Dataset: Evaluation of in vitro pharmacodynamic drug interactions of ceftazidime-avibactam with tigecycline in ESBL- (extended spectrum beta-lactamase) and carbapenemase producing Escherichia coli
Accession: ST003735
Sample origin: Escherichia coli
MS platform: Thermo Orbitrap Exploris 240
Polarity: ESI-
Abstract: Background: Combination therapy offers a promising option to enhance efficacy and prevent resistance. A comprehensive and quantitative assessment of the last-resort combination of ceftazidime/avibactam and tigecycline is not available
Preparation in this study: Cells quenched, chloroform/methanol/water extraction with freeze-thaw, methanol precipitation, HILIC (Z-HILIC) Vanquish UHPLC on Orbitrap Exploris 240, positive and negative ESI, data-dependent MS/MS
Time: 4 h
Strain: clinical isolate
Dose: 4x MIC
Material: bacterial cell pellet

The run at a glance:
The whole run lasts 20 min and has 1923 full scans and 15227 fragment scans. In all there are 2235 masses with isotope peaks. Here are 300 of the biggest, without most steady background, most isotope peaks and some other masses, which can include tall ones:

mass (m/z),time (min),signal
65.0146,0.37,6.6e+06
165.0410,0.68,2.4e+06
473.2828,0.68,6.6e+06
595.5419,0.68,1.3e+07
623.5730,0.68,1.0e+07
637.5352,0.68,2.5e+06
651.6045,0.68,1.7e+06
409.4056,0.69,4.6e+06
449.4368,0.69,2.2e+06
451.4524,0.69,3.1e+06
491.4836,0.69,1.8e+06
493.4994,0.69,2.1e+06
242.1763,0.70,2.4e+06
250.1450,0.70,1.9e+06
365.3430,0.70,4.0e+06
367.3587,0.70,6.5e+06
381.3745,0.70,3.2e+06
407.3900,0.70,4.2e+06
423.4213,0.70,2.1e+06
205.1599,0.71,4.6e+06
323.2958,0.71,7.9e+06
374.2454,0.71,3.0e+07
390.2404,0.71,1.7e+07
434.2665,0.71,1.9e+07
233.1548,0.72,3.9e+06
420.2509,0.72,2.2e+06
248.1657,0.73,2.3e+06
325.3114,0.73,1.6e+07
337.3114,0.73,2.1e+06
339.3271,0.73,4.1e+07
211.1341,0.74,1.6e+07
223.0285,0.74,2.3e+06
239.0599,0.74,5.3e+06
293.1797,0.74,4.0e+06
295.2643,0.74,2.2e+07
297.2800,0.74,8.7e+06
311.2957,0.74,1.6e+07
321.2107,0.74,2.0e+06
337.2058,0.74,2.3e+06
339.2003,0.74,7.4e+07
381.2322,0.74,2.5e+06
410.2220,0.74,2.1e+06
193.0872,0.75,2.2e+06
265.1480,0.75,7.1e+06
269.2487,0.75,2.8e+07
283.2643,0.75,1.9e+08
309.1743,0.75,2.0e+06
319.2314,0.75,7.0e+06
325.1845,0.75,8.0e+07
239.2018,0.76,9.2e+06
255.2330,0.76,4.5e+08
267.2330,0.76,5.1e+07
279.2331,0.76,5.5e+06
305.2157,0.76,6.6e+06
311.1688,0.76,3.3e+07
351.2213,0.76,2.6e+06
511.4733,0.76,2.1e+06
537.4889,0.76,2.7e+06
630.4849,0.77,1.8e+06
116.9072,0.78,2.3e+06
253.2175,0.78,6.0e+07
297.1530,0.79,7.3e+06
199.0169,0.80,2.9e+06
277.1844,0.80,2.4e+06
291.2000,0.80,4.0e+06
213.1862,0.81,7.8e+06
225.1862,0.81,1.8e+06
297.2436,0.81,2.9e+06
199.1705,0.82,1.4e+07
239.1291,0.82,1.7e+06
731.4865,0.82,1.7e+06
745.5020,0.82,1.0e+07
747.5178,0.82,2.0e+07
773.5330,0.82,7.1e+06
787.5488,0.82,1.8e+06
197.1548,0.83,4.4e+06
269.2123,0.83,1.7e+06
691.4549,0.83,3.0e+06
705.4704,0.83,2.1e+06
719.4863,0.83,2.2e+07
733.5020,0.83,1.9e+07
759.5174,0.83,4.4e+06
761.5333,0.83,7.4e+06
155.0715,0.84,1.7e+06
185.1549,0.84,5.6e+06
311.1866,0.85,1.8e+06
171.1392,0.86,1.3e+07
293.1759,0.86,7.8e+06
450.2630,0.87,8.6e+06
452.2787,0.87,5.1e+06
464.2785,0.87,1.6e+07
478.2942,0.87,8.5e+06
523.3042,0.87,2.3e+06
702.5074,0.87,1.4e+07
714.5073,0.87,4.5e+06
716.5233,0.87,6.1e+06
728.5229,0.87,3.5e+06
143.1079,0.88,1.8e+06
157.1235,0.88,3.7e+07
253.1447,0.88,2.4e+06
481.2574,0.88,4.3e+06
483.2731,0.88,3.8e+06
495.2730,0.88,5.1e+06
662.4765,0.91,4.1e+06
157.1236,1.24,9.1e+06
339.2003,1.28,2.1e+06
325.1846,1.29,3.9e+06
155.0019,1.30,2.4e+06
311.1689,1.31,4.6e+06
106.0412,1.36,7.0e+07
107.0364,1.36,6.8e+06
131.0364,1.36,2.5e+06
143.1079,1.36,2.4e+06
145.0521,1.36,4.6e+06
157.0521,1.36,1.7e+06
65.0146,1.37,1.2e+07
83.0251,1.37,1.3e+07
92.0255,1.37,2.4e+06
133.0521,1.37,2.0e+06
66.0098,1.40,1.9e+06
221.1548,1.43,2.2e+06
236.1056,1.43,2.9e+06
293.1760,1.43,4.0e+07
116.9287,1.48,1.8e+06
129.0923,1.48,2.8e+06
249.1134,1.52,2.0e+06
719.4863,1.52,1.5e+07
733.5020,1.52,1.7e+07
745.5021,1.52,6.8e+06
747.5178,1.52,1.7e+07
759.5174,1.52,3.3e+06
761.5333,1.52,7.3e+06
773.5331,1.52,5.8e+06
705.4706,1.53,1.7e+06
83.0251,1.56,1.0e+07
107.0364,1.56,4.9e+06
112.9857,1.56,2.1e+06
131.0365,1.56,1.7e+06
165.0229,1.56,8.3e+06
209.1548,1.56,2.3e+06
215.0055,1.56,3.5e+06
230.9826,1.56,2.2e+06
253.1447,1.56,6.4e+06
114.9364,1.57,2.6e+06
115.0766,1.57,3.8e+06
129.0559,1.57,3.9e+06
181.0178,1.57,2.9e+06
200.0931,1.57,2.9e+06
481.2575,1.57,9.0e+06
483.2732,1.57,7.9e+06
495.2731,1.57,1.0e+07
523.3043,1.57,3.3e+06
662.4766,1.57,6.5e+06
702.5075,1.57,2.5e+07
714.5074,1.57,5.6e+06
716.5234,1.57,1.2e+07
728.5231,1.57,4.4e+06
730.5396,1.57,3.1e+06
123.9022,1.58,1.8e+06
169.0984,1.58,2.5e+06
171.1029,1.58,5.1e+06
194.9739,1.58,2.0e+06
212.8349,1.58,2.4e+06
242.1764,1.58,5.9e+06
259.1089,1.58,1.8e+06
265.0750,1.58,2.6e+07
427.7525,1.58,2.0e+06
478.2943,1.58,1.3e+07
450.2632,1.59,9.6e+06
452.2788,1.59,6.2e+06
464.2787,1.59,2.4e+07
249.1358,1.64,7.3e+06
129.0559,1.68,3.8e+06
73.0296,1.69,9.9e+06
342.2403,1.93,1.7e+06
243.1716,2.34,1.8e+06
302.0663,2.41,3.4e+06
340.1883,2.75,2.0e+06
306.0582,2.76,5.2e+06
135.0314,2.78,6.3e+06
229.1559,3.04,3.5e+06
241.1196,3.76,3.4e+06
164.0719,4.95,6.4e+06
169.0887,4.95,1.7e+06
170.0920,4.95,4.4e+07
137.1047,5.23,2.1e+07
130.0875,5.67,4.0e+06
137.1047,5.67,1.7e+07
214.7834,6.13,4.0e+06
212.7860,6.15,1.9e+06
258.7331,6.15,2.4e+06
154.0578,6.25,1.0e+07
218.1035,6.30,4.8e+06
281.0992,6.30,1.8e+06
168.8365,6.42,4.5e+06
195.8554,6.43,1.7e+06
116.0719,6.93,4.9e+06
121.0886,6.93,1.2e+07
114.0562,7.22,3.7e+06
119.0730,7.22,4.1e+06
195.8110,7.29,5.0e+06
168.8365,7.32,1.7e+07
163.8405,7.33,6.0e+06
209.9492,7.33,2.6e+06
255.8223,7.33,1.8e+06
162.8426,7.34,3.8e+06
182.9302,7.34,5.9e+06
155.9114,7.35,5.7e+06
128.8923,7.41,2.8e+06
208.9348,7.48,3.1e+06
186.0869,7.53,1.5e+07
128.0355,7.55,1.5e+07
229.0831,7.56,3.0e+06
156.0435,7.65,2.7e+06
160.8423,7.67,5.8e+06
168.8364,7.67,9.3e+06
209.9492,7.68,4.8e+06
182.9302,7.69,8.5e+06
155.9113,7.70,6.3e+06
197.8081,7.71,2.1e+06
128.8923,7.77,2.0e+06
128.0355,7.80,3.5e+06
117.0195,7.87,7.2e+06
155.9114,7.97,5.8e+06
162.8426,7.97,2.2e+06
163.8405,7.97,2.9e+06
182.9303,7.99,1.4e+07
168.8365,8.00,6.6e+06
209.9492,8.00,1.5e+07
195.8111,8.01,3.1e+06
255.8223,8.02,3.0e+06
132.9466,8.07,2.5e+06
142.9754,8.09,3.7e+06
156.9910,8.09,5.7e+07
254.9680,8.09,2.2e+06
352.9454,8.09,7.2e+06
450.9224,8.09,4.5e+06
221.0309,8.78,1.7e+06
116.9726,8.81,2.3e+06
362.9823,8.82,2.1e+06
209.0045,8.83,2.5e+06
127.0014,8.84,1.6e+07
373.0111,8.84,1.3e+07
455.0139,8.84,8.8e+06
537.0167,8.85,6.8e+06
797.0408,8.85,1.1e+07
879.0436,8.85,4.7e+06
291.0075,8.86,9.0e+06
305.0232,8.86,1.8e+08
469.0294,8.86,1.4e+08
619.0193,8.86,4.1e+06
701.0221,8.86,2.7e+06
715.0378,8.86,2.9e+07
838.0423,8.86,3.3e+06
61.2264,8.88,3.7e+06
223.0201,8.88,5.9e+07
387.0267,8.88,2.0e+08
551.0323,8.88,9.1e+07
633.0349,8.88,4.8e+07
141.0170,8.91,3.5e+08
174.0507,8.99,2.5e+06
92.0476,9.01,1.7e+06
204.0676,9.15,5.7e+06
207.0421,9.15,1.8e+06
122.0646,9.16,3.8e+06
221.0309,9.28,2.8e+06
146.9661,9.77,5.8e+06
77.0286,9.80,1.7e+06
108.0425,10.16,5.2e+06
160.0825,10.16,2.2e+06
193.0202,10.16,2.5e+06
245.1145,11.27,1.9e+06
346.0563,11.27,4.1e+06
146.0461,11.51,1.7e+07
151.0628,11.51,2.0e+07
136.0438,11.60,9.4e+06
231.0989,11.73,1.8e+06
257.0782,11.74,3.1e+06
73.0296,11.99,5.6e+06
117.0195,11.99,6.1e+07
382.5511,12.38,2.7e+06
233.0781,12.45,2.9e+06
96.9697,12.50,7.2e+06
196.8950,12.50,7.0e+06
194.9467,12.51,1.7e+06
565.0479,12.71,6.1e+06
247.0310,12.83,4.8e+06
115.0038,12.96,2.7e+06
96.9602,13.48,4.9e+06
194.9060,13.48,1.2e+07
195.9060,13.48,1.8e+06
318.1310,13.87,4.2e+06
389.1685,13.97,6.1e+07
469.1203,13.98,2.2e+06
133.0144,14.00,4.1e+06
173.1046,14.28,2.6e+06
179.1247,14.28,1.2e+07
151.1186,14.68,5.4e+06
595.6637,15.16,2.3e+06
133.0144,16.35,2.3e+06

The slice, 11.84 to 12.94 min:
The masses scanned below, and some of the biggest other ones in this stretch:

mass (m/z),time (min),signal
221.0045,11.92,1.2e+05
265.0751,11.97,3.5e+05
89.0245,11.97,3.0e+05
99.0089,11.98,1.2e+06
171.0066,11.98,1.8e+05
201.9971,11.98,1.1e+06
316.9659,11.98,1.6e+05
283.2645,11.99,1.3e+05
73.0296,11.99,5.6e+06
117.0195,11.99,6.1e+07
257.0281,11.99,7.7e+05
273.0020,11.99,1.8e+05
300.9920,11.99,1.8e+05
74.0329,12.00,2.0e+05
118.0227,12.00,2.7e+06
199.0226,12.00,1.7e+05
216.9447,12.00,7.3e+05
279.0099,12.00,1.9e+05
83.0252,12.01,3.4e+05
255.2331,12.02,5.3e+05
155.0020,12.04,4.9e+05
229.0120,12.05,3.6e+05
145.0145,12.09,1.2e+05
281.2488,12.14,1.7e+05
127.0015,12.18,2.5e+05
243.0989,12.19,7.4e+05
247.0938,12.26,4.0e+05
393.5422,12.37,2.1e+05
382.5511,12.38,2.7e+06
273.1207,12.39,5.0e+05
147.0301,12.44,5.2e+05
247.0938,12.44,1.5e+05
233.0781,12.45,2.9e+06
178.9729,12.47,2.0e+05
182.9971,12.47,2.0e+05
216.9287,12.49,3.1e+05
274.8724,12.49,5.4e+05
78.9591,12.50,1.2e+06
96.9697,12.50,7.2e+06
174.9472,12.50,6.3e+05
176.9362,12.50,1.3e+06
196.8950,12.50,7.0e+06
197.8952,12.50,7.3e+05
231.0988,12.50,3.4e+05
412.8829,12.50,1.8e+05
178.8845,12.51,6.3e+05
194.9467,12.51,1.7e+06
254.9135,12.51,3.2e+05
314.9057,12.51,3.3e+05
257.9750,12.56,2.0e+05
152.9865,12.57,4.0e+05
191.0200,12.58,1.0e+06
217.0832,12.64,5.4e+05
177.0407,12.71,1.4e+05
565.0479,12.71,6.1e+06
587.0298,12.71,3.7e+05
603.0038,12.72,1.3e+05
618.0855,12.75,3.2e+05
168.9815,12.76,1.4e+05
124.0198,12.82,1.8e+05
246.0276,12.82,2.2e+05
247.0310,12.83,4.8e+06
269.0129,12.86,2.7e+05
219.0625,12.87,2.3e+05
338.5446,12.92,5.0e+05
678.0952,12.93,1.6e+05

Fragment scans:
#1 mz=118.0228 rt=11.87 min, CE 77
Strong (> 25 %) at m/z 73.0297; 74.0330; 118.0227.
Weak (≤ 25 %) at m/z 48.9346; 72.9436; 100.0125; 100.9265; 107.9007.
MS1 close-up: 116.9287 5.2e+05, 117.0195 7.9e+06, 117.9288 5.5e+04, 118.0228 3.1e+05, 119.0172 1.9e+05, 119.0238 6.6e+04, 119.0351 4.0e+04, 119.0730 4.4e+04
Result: Ion formula C4H5O4-; adduct and structure open. What was isolated is the M+1 isotope of that ion.

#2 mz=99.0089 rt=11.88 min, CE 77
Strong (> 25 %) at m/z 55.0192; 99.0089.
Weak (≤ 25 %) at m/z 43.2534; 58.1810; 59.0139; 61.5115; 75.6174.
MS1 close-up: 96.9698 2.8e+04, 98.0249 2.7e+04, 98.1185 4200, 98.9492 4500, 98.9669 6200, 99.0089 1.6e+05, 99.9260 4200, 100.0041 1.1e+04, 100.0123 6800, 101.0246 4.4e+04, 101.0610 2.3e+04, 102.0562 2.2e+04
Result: C4H3O3-; most likely C4H4O3 as [M-H]-. No structure assigned.
Peaks: 99.0089 = precursor; 55.0192 = C3H3O-
Candidates for C4H4O3 [M-H]-, with the chance of each: Succinic anhydride, O=C1CCC(=O)O1 0.31; 2-hydroxybuta-2,3-dienoic acid, C=C=C(O)C(=O)O 0.06; 4-oxobut-3-enoic acid, O=C=CCC(=O)O 0.04; 3-methyloxirene-2-carboxylic acid, CC1=C(C(=O)O)O1 0.04; other 0.55

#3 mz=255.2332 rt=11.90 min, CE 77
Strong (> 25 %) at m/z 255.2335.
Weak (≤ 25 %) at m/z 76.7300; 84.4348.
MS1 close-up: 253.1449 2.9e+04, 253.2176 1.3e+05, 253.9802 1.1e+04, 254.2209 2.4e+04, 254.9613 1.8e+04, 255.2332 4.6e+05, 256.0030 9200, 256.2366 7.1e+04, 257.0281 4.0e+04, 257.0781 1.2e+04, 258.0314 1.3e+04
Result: Ion formula C16H31O2-; adduct and structure open. A better scan would help confirm this.

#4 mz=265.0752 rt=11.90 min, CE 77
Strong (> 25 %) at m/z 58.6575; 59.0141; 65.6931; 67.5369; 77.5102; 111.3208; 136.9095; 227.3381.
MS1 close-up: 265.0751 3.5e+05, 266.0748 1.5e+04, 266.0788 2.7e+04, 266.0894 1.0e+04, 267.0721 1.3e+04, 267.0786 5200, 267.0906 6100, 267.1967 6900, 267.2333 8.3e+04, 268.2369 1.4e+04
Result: Ion formula C10H17O6S-; adduct and structure open. A better scan would help confirm this. Some main peaks are unassigned, so the spectrum may be mixed.

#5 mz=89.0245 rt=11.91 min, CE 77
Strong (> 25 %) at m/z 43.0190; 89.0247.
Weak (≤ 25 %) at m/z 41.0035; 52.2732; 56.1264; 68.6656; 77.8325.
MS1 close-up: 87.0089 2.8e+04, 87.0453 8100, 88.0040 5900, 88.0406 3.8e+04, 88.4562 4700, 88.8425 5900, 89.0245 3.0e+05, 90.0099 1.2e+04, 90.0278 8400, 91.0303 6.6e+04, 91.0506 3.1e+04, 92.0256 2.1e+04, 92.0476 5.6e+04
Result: Ion formula C3H5O3-; adduct and structure open.
Peaks: 89.0247 = precursor; 43.0190 = C2H3O-; 41.0035 = C2HO-

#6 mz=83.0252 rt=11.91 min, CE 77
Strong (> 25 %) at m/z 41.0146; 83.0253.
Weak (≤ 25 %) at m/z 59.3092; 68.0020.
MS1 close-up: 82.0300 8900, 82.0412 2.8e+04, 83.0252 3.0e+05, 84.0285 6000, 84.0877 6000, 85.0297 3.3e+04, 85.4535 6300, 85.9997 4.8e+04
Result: C3H3N2O-; most likely C3H4N2O as [M-H]-. No structure assigned.
Peaks: 83.0253 = precursor; 68.0020 = C2N2O-•
Candidates for C3H4N2O [M-H]-, with the chance of each: N-cyanoacetamide, CC(=O)NC#N 0.39; other 0.61

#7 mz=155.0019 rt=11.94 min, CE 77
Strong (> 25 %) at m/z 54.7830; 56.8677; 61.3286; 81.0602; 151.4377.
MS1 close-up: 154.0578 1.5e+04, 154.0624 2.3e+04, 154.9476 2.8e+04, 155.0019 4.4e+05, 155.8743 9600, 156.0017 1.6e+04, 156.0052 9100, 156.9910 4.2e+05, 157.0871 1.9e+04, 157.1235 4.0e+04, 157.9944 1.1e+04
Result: Ion formula probably C3H7O5S-. A better scan would help confirm this. Some main peaks are unassigned, so the spectrum may be mixed.

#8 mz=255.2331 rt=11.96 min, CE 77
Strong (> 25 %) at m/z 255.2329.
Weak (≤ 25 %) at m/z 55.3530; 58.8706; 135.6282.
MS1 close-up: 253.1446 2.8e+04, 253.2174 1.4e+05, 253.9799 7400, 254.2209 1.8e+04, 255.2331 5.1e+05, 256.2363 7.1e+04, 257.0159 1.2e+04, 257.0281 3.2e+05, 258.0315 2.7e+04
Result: Ion formula probably C16H31O2-. A better scan would help confirm this.

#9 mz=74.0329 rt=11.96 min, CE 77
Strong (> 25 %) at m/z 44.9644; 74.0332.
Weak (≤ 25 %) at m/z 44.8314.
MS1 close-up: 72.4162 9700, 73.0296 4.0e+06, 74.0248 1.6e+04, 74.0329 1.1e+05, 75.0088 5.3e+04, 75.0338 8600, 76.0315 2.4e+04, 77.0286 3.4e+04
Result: Ion formula probably C3H5O2-. What was isolated is the M+1 isotope of that ion.

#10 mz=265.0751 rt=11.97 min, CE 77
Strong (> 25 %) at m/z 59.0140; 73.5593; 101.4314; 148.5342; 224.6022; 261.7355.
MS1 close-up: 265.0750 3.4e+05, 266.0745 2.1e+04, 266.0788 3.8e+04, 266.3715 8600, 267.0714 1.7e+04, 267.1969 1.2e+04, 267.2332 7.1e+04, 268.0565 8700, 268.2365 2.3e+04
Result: Ion formula C10H17O6S-; adduct and structure open. A better scan would help confirm this. Some main peaks are unassigned, so the spectrum may be mixed.

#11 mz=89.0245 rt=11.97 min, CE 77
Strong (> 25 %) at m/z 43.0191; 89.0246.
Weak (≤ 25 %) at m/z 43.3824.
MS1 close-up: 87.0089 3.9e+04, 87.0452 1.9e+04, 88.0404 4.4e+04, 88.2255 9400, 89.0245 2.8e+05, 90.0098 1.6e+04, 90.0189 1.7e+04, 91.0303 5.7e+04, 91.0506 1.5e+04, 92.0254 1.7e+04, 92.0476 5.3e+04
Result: Ion formula C3H5O3-; adduct and structure open. A better scan would help confirm this.
Peaks: 89.0246 = precursor; 43.0191 = C2H3O-

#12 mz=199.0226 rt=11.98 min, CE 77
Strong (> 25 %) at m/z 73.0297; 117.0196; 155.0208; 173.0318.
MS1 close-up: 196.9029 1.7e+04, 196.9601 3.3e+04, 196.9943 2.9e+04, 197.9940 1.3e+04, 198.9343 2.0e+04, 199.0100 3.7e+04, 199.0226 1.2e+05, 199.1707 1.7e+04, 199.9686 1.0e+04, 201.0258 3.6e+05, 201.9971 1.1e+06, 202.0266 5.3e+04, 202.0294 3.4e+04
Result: Ion formula probably C6H8NaO6-. This ion alone may not settle the call.
Peaks: 117.0196 = C4H5O4-; 73.0297 = C3H5O2-

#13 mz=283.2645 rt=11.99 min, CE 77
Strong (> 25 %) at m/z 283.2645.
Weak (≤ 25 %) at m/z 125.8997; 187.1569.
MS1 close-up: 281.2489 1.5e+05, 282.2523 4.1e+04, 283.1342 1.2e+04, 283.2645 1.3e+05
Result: Ion formula C18H35O2-; adduct and structure open. A better scan would help confirm this.

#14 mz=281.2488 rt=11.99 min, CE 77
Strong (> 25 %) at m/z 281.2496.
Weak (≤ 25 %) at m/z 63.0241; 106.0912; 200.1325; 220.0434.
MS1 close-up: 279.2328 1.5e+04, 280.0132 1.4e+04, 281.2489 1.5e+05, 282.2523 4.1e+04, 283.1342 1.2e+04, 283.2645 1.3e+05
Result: Ion formula probably C18H33O2-.

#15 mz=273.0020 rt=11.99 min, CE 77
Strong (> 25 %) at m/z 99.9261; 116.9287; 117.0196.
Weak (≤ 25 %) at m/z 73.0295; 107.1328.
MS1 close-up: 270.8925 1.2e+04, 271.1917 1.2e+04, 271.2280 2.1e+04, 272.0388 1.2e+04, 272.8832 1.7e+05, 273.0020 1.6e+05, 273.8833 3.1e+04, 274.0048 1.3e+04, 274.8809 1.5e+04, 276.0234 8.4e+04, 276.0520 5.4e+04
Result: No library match. No formula scored well. The spectrum may be mixed.

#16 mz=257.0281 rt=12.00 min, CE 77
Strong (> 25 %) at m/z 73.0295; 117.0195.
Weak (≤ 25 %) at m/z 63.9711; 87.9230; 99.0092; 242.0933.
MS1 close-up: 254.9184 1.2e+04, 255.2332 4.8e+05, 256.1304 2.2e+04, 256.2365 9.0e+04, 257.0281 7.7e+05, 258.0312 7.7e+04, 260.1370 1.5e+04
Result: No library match. No formula scored well.

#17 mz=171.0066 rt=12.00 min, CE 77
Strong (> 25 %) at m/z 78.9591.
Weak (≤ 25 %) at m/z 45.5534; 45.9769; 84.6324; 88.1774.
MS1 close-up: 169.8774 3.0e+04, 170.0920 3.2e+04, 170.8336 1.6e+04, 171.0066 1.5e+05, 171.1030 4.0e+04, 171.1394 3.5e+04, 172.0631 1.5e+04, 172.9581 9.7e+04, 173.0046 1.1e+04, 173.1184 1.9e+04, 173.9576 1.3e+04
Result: C3H8O6P-; most likely C3H9O6P as [M-H]-. No structure assigned. A better scan would help confirm this.
Peaks: 78.9591 = O3P-
Candidates for C3H9O6P [M-H]-, with the chance of each: Glycerol 3-phosphate, O=P(O)(O)OCC(O)CO 0.48; Glycerol 2-phosphate, O=P(O)(O)OC(CO)CO 0.20; other 0.32

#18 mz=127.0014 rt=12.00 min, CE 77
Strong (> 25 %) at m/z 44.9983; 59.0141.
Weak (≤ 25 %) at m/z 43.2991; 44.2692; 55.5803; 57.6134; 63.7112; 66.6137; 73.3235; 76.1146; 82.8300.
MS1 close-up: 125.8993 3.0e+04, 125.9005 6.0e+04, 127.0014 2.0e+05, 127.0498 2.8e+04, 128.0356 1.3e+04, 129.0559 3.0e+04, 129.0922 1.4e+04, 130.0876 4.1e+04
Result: Reads as salt cluster ion (C3H4O4Na-).

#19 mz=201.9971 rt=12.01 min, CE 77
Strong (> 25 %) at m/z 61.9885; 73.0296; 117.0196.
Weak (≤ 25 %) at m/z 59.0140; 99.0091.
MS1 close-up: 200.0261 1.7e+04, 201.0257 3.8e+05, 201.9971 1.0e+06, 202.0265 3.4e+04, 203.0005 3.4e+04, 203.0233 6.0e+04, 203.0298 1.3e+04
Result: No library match. No formula scored well.

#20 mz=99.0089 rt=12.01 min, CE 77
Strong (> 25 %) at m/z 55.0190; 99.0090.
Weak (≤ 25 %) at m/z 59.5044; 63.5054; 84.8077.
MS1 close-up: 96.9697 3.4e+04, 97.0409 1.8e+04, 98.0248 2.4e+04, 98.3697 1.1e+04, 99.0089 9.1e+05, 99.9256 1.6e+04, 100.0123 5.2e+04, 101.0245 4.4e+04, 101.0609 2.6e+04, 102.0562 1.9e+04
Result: C4H3O3-; most likely C4H4O3 as [M-H]-. No structure assigned. A better scan would help confirm this.
Peaks: 99.0090 = precursor; 55.0190 = C3H3O-
Candidates for C4H4O3 [M-H]-, with the chance of each: Succinic anhydride, O=C1CCC(=O)O1 0.31; other 0.69

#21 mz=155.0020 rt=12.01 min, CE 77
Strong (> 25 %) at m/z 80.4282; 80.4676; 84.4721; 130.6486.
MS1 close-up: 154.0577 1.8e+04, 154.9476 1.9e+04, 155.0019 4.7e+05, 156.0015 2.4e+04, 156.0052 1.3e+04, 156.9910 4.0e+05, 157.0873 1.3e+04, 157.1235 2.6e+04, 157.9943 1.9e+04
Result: Ion formula probably C3H7O5S-. A better scan would help confirm this. Some main peaks are unassigned, so the spectrum may be mixed.

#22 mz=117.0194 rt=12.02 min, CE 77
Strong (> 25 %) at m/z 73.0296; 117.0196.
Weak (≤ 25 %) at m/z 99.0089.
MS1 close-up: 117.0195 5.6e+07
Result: [M-H]- of C4H6O4; a weak lead is Succinic acid, O=C(O)CCC(=O)O or something close to it.
Peaks: 117.0196 = precursor; 99.0089 = C4H3O3-; 73.0296 = C3H5O2-
Candidates for C4H6O4 [M-H]-, with the chance of each: Succinic acid, O=C(O)CCC(=O)O 0.44; other 0.56

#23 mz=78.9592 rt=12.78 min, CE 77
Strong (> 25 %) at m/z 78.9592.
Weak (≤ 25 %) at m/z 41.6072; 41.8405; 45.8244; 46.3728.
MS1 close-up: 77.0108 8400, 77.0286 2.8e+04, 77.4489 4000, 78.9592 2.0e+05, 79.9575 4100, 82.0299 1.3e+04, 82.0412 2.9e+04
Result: Ion formula probably CClO2-. A better scan would help confirm this.

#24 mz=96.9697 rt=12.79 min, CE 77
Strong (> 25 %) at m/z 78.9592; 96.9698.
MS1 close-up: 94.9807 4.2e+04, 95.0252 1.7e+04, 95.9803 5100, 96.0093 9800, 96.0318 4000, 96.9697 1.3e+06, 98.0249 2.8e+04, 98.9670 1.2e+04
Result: Ion formula CH2ClO3-; adduct and structure open. A better scan would help confirm this.
Peaks: 96.9698 = precursor; 78.9592 = CClO2-
Candidates for CH3ClO3 [M-H]-, with the chance of each: chloromethanetriol, OC(O)(O)Cl 0.22; other 0.78

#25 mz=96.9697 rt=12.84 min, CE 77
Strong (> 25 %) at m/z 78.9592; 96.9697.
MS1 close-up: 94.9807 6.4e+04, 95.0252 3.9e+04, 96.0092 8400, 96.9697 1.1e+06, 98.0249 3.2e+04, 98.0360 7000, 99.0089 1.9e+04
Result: Ion formula CH2ClO3-; adduct and structure open. A better scan would help confirm this.
Peaks: 96.9697 = precursor; 78.9592 = CClO2-
Candidates for CH3ClO3 [M-H]-, with the chance of each: chloromethanetriol, OC(O)(O)Cl 0.22; other 0.78

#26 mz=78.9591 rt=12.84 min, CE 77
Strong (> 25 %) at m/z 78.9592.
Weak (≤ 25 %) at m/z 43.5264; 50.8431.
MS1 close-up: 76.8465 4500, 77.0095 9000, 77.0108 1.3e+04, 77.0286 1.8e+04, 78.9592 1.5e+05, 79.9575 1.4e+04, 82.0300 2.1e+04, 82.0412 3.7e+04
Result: Comes out with scan 24, which has this ion among its fragments, so it may be a piece broken off in the ion source. Without that clue: Ion formula probably CClO2-. A better scan would help confirm this.

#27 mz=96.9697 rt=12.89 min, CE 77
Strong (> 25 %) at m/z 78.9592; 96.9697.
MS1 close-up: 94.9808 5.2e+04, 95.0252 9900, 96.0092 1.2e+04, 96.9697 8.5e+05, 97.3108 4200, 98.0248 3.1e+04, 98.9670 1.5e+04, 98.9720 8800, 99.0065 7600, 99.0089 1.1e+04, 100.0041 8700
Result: Ion formula CH2ClO3-; adduct and structure open. A better scan would help confirm this.
Peaks: 96.9697 = precursor; 78.9592 = CClO2-
Candidates for CH3ClO3 [M-H]-, with the chance of each: chloromethanetriol, OC(O)(O)Cl 0.22; other 0.78

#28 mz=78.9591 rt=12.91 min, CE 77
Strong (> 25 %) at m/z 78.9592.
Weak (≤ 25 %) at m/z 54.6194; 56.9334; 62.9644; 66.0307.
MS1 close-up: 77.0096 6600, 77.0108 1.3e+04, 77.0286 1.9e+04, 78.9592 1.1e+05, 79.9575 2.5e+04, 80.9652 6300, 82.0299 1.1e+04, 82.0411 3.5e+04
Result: Comes out with scan 24, which has this ion among its fragments, so it may be a piece broken off in the ion source. From this scan alone: Ion formula probably CClO2-.

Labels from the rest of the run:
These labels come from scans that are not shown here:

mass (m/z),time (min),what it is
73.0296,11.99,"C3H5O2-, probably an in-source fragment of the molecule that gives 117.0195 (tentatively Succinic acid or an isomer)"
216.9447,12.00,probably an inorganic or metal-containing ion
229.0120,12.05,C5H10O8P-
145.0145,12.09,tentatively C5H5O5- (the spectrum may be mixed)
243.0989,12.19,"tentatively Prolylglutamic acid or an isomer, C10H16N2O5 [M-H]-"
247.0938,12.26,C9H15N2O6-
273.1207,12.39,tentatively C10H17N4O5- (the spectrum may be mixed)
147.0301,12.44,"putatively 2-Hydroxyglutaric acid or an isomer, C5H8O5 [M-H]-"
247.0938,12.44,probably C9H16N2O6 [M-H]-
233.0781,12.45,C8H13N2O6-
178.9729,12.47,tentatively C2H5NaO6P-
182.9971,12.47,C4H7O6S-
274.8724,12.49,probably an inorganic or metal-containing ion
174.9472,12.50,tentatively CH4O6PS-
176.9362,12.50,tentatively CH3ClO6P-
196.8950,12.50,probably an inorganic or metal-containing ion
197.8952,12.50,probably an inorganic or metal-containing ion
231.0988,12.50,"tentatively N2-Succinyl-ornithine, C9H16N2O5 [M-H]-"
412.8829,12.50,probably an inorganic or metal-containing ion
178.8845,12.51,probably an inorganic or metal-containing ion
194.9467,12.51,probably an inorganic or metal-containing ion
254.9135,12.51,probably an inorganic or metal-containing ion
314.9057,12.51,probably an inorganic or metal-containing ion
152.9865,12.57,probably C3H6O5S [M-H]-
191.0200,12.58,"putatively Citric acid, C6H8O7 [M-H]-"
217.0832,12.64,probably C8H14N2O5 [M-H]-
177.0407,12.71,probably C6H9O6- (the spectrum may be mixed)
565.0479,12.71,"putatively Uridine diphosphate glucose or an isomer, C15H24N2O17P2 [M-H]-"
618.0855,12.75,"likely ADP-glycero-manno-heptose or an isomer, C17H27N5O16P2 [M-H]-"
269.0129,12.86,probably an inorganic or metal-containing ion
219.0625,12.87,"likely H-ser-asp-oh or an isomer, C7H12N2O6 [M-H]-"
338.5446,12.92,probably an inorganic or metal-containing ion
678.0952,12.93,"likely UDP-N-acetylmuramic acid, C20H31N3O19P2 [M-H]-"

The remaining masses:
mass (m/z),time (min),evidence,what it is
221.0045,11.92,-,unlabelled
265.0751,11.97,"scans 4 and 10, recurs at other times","probably C10H17O6S- (the spectrum may be mixed) (perhaps background, or a peak's tail)"
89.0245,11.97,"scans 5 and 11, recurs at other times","C3H5O3- (perhaps background, or a peak's tail)"
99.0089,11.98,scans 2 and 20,probably C4H4O3 [M-H]-
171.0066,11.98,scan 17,probably C3H9O6P [M-H]-
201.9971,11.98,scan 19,unlabelled
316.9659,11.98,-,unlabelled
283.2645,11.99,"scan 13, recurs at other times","probably C18H35O2- (perhaps background, or a peak's tail)"
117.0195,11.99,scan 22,"tentatively Succinic acid or an isomer, C4H6O4 [M-H]-"
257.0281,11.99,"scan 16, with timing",probably [2M+Na-2H]- of the molecule that gives 117.0195 (tentatively Succinic acid or an isomer)
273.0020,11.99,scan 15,unlabelled
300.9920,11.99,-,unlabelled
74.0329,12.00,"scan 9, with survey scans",probably an isotope peak of 73.0296
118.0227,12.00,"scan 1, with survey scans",probably an isotope peak of 117.0195
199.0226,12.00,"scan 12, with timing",probably [M-H+CH3COONa]- of the molecule that gives 117.0195 (tentatively Succinic acid or an isomer)
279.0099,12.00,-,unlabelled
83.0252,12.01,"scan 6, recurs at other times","probably C3H4N2O [M-H]- (perhaps background, or a peak's tail)"
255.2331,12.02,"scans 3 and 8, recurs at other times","probably C16H31O2- (perhaps background, or a peak's tail)"
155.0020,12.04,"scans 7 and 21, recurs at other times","tentatively C3H7O5S- (the spectrum may be mixed) (perhaps background, or a peak's tail)"
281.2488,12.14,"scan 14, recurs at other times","tentatively C18H33O2- (perhaps background, or a peak's tail)"
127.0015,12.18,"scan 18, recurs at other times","probably a salt cluster ion (perhaps background, or a peak's tail)"
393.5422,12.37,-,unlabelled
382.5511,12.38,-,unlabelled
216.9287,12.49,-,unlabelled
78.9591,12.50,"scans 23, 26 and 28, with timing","CClO2-, probably an in-source fragment of the molecule that gives 96.9697 (CH2ClO3-)"
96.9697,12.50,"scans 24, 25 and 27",probably CH2ClO3-
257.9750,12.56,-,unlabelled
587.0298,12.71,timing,probably [M+Na-2H]- of the molecule that gives 565.0479 (putatively Uridine diphosphate glucose or an isomer)
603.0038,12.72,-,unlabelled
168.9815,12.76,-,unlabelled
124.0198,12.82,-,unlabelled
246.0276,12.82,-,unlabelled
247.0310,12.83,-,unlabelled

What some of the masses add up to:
- At 11.99 min, 4 masses probably come from one molecule, tentatively Succinic acid or an isomer (C4H6O4): 117.0195 [M-H]-, 199.0226 [M-H+CH3COONa]-, 257.0281 [2M+Na-2H]- and 73.0296 fragment.
- At 12.71 min, 2 masses probably come from one molecule, putatively Uridine diphosphate glucose or an isomer (C15H24N2O17P2): 565.0479 [M-H]- and 587.0298 [M+Na-2H]-.